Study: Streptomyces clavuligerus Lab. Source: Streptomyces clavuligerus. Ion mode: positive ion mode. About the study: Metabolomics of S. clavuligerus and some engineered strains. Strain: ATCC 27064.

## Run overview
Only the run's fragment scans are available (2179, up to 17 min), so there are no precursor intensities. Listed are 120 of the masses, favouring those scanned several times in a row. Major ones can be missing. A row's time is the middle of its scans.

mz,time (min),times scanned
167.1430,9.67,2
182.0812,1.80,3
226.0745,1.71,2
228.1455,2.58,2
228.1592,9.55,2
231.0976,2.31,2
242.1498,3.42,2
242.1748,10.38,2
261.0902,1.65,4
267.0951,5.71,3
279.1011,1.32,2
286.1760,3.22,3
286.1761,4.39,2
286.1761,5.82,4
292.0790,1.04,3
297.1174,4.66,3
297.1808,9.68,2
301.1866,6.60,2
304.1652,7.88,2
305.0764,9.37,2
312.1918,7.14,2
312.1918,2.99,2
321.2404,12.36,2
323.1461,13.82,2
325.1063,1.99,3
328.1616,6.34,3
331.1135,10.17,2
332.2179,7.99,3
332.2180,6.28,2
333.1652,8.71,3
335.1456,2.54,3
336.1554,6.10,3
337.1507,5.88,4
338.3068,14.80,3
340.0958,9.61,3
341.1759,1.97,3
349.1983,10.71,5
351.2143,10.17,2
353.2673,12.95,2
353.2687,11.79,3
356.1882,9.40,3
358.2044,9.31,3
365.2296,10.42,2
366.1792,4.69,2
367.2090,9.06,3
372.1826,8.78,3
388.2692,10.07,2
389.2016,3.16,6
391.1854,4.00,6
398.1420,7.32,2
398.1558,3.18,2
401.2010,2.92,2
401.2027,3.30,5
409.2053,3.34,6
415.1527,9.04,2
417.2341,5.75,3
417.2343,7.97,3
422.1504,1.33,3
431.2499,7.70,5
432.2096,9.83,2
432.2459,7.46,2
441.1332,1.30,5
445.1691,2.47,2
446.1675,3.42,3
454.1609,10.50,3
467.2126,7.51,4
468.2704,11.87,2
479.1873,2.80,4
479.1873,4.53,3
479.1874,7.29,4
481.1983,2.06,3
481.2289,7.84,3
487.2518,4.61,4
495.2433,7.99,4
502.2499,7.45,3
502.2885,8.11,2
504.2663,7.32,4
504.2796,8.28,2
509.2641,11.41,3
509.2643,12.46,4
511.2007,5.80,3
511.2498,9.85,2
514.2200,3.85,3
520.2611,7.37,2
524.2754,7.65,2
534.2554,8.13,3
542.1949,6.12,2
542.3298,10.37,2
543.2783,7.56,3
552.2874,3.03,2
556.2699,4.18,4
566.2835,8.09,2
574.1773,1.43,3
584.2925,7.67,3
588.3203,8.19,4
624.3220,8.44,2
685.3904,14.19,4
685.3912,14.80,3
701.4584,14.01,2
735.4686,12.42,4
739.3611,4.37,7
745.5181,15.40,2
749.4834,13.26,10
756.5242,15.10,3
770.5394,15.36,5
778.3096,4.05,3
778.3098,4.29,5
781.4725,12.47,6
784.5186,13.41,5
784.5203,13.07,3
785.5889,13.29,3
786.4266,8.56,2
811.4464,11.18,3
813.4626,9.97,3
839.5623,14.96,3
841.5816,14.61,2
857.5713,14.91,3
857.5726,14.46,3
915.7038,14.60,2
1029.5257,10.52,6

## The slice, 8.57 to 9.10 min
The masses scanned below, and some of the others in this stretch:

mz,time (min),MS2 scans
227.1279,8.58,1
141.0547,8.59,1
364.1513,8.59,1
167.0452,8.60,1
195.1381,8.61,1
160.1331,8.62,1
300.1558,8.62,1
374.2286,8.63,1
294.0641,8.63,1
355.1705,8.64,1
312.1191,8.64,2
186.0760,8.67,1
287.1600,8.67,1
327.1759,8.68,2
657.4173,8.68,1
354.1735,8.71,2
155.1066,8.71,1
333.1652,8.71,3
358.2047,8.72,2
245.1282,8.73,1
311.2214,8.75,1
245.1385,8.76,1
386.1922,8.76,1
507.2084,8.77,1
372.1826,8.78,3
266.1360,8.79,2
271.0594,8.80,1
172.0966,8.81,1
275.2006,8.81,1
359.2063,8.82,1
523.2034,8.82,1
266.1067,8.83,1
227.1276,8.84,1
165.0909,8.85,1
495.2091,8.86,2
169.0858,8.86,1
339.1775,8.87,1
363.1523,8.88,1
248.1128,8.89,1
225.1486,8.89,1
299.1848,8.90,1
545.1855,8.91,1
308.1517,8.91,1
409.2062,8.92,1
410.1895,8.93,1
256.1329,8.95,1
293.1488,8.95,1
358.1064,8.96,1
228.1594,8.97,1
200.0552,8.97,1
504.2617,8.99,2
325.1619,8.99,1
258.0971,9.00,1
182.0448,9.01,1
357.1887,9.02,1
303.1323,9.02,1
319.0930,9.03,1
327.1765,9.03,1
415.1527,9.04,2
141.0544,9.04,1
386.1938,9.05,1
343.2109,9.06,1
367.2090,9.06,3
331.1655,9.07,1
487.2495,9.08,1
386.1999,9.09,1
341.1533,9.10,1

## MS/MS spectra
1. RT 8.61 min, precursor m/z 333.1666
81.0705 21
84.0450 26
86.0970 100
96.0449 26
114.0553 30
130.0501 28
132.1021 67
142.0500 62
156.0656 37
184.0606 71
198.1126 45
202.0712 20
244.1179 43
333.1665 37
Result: Assigned ions: 184.0606 C8H10NO4+, 86.0970 C5H12N+. C14H25N2O7+; most likely C14H24N2O7 as [M+H]+. No structure assigned. Likely class: Carboxylic acids and derivatives.

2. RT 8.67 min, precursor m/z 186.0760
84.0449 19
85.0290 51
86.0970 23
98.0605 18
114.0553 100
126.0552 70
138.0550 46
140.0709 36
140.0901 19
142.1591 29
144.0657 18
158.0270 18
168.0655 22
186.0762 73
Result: Assigned ions: 140.0709 C7H10NO2+, 138.0550 C7H8NO2+, 126.0552 C6H8NO2+, 114.0553 C5H8NO2+, 86.0970 C5H12N+, 85.0290 C4H5O2+. Composition C8H12NO4+; not identified further.

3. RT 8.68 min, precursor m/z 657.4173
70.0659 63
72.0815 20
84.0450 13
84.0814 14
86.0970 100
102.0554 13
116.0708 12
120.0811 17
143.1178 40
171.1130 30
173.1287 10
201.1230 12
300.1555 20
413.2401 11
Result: Fragments with one fitting formula: 171.1130 C8H15N2O2+, 143.1178 C7H15N2O+, 120.0811 C8H10N+, 86.0970 C5H12N+, 84.0814 C5H10N+. Often a marker: 120.0811 (phenylalanine immonium), 86.0970 (leucine or isoleucine immonium); isomers are possible. Formula: undetermined. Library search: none.

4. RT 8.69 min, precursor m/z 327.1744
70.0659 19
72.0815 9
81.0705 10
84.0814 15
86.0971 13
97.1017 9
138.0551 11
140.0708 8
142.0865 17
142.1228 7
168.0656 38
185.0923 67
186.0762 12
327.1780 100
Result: Fragments with one fitting formula: 168.0656 C8H10NO3+, 142.0865 C7H12NO2+, 138.0551 C7H8NO2+, 86.0971 C5H12N+, 84.0814 C5H10N+. Often a marker: 86.0971 (leucine or isoleucine immonium), 84.0814 (lysine or pipecolate immonium); isomers are possible. Candidate ion formulas, none certain: C16H27N2O3S+ 0.09. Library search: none.

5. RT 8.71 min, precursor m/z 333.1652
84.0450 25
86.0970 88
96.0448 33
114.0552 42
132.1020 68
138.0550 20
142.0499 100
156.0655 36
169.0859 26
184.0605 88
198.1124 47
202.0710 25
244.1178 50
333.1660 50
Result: Peaks explained: 184.0605 C8H10NO4+, 142.0499 C6H8NO3+, 132.1020 C6H14NO2+, 86.0970 C5H12N+. C14H25N2O7+; most likely C14H24N2O7 as [M+H]+. No structure assigned. Likely class: Carboxylic acids and derivatives.

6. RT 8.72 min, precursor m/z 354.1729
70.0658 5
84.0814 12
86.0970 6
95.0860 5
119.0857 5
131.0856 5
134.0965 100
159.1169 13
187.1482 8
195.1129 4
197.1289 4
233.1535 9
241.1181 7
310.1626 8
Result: Peaks explained: 233.1535 C15H21O2+, 159.1169 C12H15+, 134.0965 C9H12N+, 84.0814 C5H10N+. C18H28NO4S+; most likely C18H27NO4S as [M+H]+. No structure assigned.

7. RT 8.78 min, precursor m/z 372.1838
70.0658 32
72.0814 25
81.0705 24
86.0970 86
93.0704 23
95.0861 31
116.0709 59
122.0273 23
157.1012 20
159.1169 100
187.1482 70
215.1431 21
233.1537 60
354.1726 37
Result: Assigned ions: 233.1537 C15H21O2+, 187.1482 C14H19+, 159.1169 C12H15+, 116.0709 C5H10NO2+, 86.0970 C5H12N+, 70.0658 C4H8N+. Level 4: C18H30NO5S+.

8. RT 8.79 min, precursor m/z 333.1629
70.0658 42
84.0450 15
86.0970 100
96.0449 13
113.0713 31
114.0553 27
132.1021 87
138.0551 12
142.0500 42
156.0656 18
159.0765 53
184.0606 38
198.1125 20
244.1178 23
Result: Fragments with one fitting formula: 132.1021 C6H14NO2+, 114.0553 C5H8NO2+, 113.0713 C5H9N2O+, 86.0970 C5H12N+, 84.0450 C4H6NO+. Often a marker: 86.0970 (leucine or isoleucine immonium); isomers are possible. Formula: undetermined. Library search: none.

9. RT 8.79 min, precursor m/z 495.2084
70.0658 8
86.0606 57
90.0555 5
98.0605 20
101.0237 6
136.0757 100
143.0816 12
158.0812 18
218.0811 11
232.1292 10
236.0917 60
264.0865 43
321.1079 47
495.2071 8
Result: Assigned product ions: 236.0917 C12H14NO4+, 136.0757 C8H10NO+. C22H31N4O9+; most likely C22H30N4O9 as [M+H]+. No structure assigned.

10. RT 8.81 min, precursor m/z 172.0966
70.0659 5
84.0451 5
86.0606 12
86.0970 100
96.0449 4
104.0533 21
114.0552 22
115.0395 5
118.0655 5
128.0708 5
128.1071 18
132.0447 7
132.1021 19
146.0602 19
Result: Composition C8H14NO3+; not identified further.

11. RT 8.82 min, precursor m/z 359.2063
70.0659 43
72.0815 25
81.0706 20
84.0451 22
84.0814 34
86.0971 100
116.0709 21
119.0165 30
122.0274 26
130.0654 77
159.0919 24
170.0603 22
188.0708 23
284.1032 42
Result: Fragments with one fitting formula: 159.0919 C10H11N2+, 130.0654 C9H8N+, 116.0709 C5H10NO2+, 86.0971 C5H12N+, 84.0814 C5H10N+. Often a marker: 159.0919 (tryptophan immonium), 130.0654 (indole methylene), 86.0971 (leucine or isoleucine immonium); isomers are possible. Formula: undetermined. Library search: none.

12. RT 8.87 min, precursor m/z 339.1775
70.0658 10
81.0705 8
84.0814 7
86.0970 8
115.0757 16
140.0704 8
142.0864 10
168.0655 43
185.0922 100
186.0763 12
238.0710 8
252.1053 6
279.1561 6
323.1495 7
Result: Fragments with one fitting formula: 142.0864 C7H12NO2+, 140.0704 C7H10NO2+, 115.0757 C6H11O2+, 86.0970 C5H12N+, 81.0705 C6H9+. Formula: undetermined. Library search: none.

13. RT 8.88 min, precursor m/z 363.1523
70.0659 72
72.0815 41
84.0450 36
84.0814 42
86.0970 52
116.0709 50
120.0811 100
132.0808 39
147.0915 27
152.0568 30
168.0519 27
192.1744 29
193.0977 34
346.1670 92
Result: Fragments with one fitting formula: 132.0808 C9H10N+, 120.0811 C8H10N+, 116.0709 C5H10NO2+, 86.0970 C5H12N+, 84.0814 C5H10N+. Often a marker: 120.0811 (phenylalanine immonium), 86.0970 (leucine or isoleucine immonium), 84.0814 (lysine or pipecolate immonium); isomers are possible. Formula: undetermined. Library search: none.

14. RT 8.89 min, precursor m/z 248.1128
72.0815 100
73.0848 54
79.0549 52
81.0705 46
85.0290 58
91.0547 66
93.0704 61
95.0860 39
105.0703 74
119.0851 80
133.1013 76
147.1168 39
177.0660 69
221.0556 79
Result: Neutral losses: C6H8O6 to 72.0815. Fragment formulas: 119.0851 C9H11+, 72.0815 C4H10N+. Tentative composition C10H18NO6+.

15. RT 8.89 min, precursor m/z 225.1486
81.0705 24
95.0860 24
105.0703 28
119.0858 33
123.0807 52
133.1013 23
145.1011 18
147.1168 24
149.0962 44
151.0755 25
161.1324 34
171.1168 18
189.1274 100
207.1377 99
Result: Assigned ions: 207.1377 C13H19O2+, 189.1274 C13H17O+. C13H21O3+; most likely C13H20O3 as [M+H]+. No structure assigned.

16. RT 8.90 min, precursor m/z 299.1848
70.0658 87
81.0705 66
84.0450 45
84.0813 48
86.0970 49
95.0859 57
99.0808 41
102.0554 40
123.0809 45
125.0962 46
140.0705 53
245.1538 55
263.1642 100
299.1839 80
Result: Neutral losses: 2 H2O to 263.1642, 3 H2O to 245.1538. Fragments with one fitting formula: 125.0962 C8H13O+, 95.0859 C7H11+, 86.0970 C5H12N+, 84.0813 C5H10N+, 81.0705 C6H9+. Often a marker: 86.0970 (leucine or isoleucine immonium), 84.0813 (lysine or pipecolate immonium); isomers are possible. Formula: undetermined. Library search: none.

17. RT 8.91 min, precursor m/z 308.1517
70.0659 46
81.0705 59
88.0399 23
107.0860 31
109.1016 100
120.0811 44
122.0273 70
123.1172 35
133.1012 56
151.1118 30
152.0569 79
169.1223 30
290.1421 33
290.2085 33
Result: Neutral losses: H2O to 290.1421. Fragments with one fitting formula: 133.1012 C10H13+, 123.1172 C9H15+, 120.0811 C8H10N+, 109.1016 C8H13+, 81.0705 C6H9+. Often a marker: 120.0811 (phenylalanine immonium); isomers are possible. Formula: undetermined. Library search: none.

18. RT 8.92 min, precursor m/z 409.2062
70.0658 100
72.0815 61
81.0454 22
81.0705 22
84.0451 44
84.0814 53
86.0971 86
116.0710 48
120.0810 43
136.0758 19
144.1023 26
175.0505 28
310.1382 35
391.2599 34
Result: Fragments with one fitting formula: 120.0810 C8H10N+, 116.0710 C5H10NO2+, 86.0971 C5H12N+, 84.0814 C5H10N+, 84.0451 C4H6NO+. Often a marker: 120.0810 (phenylalanine immonium), 86.0971 (leucine or isoleucine immonium), 84.0814 (lysine or pipecolate immonium); isomers are possible. Formula: undetermined. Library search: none.

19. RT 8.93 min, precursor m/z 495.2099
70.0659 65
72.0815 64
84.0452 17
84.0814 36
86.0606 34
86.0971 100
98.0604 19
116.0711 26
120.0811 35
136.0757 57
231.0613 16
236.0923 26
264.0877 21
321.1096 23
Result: C22H31N4O9+; most likely C22H30N4O9 as [M+H]+. No structure assigned. A better scan would help confirm this.

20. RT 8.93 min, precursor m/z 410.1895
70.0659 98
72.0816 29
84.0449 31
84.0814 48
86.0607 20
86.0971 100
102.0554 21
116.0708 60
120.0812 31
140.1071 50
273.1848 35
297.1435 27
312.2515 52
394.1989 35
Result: Fragments with one fitting formula: 140.1071 C8H14NO+, 120.0812 C8H10N+, 116.0708 C5H10NO2+, 86.0971 C5H12N+, 84.0814 C5H10N+. Often a marker: 120.0812 (phenylalanine immonium), 86.0971 (leucine or isoleucine immonium), 84.0814 (lysine or pipecolate immonium); isomers are possible. Formula: undetermined. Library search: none.

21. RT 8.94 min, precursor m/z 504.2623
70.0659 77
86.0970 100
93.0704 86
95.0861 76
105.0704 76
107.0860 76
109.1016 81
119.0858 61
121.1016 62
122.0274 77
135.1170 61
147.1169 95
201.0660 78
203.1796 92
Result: Assigned ions: 147.1169 C11H15+, 86.0970 C5H12N+. C24H42NO8S+; most likely C24H41NO8S as [M+H]+. No structure assigned. Likely class: Prenol lipids.

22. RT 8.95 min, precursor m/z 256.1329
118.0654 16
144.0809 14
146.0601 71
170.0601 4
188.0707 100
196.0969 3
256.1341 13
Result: Assigned ions: 188.0707 C11H10NO2+, 170.0601 C11H8NO+, 146.0601 C9H8NO+, 144.0809 C10H10N+, 118.0654 C8H8N+. Composition C16H18NO2+; not identified further.

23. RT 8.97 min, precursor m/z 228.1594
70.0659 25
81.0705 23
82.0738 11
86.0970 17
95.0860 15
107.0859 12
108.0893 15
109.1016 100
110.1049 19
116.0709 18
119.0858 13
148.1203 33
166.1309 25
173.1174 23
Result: Assigned ions: 109.1016 C8H13+, 70.0659 C4H8N+. Composition C12H22NO3+; not identified further.

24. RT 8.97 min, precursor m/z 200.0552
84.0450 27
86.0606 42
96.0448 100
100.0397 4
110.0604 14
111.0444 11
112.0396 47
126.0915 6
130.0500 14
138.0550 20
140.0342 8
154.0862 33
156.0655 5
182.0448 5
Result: Assigned ions: 112.0396 C5H6NO2+, 96.0448 C5H6NO+, 86.0606 C4H8NO+. Tentatively Clavulanic acid, O=C(O)C1C(=CCO)OC2CC(=O)N21 or a related isomer (C8H9NO5, [M+H]+).
Chance of each structure for C8H9NO5 [M+H]+:
- 0.45 Clavulanic acid, O=C(O)C1C(=CCO)OC2CC(=O)N21
- 0.25 2-(prop-2-ynoylamino)pentanedioic acid, C#CC(=O)NC(CCC(=O)O)C(=O)O
- 0.30 other

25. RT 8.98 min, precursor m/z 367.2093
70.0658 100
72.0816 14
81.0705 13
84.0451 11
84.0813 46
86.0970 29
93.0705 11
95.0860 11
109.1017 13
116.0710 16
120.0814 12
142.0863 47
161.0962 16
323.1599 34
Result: Fragments with one fitting formula: 142.0863 C7H12NO2+, 116.0710 C5H10NO2+, 109.1017 C8H13+, 86.0970 C5H12N+, 84.0813 C5H10N+. Often a marker: 86.0970 (leucine or isoleucine immonium), 84.0813 (lysine or pipecolate immonium); isomers are possible. Formula: undetermined. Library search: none.

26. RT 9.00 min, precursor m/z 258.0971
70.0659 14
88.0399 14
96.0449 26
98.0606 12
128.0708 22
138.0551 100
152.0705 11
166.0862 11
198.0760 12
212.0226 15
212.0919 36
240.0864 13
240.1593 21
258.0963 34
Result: Fragments: 212.0919 C10H14NO4+, 138.0551 C7H8NO2+, 128.0708 C6H10NO2+, 96.0449 C5H6NO+, 88.0399 C3H6NO2+, 70.0659 C4H8N+. Composition C11H16NO6+; not identified further.

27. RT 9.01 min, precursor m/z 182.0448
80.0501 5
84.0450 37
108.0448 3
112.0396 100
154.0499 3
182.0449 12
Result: Comes out with scan 24, and the two masses fit one molecule, C8H9NO5, as [M+H]+ there and [M+H-H2O]+ here. So this ion is probably C8H8NO4+.

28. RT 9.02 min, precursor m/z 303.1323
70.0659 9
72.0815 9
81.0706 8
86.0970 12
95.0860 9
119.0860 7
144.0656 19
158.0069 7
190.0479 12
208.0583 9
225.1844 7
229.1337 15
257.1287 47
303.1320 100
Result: Fragments with one fitting formula: 144.0656 C6H10NO3+, 95.0860 C7H11+, 86.0970 C5H12N+, 81.0706 C6H9+, 72.0815 C4H10N+. Often a marker: 86.0970 (leucine or isoleucine immonium); isomers are possible. Formula: undetermined. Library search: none.

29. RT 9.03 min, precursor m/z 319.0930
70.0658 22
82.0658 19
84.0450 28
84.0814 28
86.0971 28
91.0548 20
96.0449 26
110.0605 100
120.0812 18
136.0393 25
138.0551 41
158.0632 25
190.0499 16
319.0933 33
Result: Neutral losses: C5H7NO3 to 190.0499. Fragments with one fitting formula: 138.0551 C7H8NO2+, 110.0605 C6H8NO+, 86.0971 C5H12N+, 84.0814 C5H10N+, 84.0450 C4H6NO+. Often a marker: 86.0971 (leucine or isoleucine immonium), 84.0814 (lysine or pipecolate immonium), 84.0450 (glutamate or glutamine fragment); isomers are possible. Candidate ion formulas, none certain: C15H15N2O6+ 0.43. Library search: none.

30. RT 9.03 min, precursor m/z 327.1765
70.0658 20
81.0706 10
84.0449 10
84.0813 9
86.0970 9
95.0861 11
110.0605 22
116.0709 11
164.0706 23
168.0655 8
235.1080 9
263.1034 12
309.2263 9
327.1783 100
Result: Fragments with one fitting formula: 116.0709 C5H10NO2+, 110.0605 C6H8NO+, 95.0861 C7H11+, 86.0970 C5H12N+, 84.0449 C4H6NO+. Often a marker: 86.0970 (leucine or isoleucine immonium), 84.0449 (glutamate or glutamine fragment); isomers are possible. Formula: undetermined. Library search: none.

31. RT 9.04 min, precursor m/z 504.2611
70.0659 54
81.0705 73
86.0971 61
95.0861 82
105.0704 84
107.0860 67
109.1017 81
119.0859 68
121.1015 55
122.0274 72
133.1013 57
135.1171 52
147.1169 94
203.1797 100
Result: Fragment formulas: 203.1797 C15H23+, 147.1169 C11H15+. C24H42NO8S+; most likely C24H41NO8S as [M+H]+. No structure assigned. Likely class: Prenol lipids.

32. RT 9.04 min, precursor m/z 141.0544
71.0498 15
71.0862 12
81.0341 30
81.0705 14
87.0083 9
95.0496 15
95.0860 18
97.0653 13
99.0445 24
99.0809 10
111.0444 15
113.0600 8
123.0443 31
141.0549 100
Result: Fragments: 123.0443 C7H7O2+, 111.0444 C6H7O2+, 99.0445 C5H7O2+, 95.0496 C6H7O+, 81.0341 C5H5O+, 71.0498 C4H7O+. C7H9O3+; most likely C7H8O3 as [M+H]+. No structure assigned.

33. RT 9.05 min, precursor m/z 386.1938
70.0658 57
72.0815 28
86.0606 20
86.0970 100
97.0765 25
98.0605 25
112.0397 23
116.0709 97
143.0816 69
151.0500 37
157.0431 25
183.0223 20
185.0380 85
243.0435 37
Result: Fragments with one fitting formula: 151.0500 C7H7N2O2+, 143.0816 C6H11N2O2+, 116.0709 C5H10NO2+, 97.0765 C5H9N2+, 86.0970 C5H12N+. Often a marker: 86.0970 (leucine or isoleucine immonium); isomers are possible. Formula: undetermined. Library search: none.

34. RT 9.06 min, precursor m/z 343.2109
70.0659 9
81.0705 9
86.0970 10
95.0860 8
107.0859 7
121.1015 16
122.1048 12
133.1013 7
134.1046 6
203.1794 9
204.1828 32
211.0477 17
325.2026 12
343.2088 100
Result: Fragments with one fitting formula: 133.1013 C10H13+, 121.1015 C9H13+, 95.0860 C7H11+, 86.0970 C5H12N+, 81.0705 C6H9+. Often a marker: 86.0970 (leucine or isoleucine immonium); isomers are possible. Formula: undetermined. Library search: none.

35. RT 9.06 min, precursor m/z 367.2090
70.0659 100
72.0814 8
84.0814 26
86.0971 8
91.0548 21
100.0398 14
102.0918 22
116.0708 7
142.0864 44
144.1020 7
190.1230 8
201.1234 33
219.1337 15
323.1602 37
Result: Fragments with one fitting formula: 142.0864 C7H12NO2+, 102.0918 C5H12NO+, 100.0398 C4H6NO2+, 91.0548 C7H7+, 84.0814 C5H10N+. Often a marker: 91.0548 (benzyl or tropylium), 84.0814 (lysine or pipecolate immonium); isomers are possible. Formula: undetermined. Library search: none.

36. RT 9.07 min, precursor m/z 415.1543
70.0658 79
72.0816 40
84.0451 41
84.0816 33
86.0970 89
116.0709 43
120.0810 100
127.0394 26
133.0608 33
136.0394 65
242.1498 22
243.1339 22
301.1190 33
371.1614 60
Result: Fragments with one fitting formula: 127.0394 C6H7O3+, 120.0810 C8H10N+, 116.0709 C5H10NO2+, 86.0970 C5H12N+, 84.0451 C4H6NO+. Often a marker: 120.0810 (phenylalanine immonium), 86.0970 (leucine or isoleucine immonium), 84.0451 (glutamate or glutamine fragment); isomers are possible. Formula: undetermined. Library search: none.

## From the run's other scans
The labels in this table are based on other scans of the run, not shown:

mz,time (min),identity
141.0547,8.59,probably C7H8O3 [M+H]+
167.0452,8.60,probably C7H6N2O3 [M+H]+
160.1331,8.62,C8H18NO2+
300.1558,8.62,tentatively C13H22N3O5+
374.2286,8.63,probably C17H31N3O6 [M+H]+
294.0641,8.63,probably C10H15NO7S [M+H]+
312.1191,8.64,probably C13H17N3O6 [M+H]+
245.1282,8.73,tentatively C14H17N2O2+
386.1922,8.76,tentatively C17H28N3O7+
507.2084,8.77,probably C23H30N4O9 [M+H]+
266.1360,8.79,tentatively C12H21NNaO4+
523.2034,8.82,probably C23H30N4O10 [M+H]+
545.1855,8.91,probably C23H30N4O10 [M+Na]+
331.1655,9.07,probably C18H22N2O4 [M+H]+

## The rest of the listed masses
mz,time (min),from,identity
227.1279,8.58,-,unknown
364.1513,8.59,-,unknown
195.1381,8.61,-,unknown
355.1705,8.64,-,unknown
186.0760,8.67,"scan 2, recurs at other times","C8H12NO4+ (perhaps background, or a peak's tail)"
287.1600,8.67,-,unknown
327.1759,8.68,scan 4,unknown
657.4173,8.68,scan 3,unknown
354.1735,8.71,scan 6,probably C18H27NO4S [M+H]+
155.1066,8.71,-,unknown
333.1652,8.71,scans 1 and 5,probably C14H24N2O7 [M+H]+
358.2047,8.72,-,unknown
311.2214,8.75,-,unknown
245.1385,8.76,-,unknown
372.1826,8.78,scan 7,C18H30NO5S+
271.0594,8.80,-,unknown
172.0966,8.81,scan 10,C8H14NO3+
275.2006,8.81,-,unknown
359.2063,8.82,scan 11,unknown
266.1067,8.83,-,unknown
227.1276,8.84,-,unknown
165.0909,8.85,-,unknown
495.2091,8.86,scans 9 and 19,probably C22H30N4O9 [M+H]+
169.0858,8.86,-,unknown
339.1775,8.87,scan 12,unknown
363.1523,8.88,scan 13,unknown
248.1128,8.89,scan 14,tentatively C10H18NO6+
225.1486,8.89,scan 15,probably C13H20O3 [M+H]+
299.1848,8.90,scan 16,unknown
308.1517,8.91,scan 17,unknown
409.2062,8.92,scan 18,unknown
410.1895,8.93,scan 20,unknown
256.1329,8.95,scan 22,C16H18NO2+
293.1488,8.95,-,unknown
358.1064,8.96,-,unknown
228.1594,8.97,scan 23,C12H22NO3+
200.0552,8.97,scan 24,"tentatively Clavulanic acid or an isomer, C8H9NO5 [M+H]+"
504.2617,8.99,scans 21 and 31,probably C24H41NO8S [M+H]+
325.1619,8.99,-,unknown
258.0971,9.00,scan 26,C11H16NO6+
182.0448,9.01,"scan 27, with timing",probably [M+H-H2O]+ of the molecule that gives 200.0552 (tentatively Clavulanic acid or an isomer)
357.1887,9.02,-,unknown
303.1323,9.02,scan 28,unknown
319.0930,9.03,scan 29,unknown
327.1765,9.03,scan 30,unknown
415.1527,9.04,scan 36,unknown
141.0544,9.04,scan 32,probably C7H8O3 [M+H]+
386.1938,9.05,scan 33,unknown
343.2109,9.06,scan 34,unknown
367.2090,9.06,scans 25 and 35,unknown
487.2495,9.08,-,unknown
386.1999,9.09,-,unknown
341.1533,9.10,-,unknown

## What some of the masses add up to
- At 8.97 min, 2 masses probably come from one molecule, tentatively Clavulanic acid or an isomer (C8H9NO5): 200.0552 [M+H]+ and 182.0448 [M+H-H2O]+.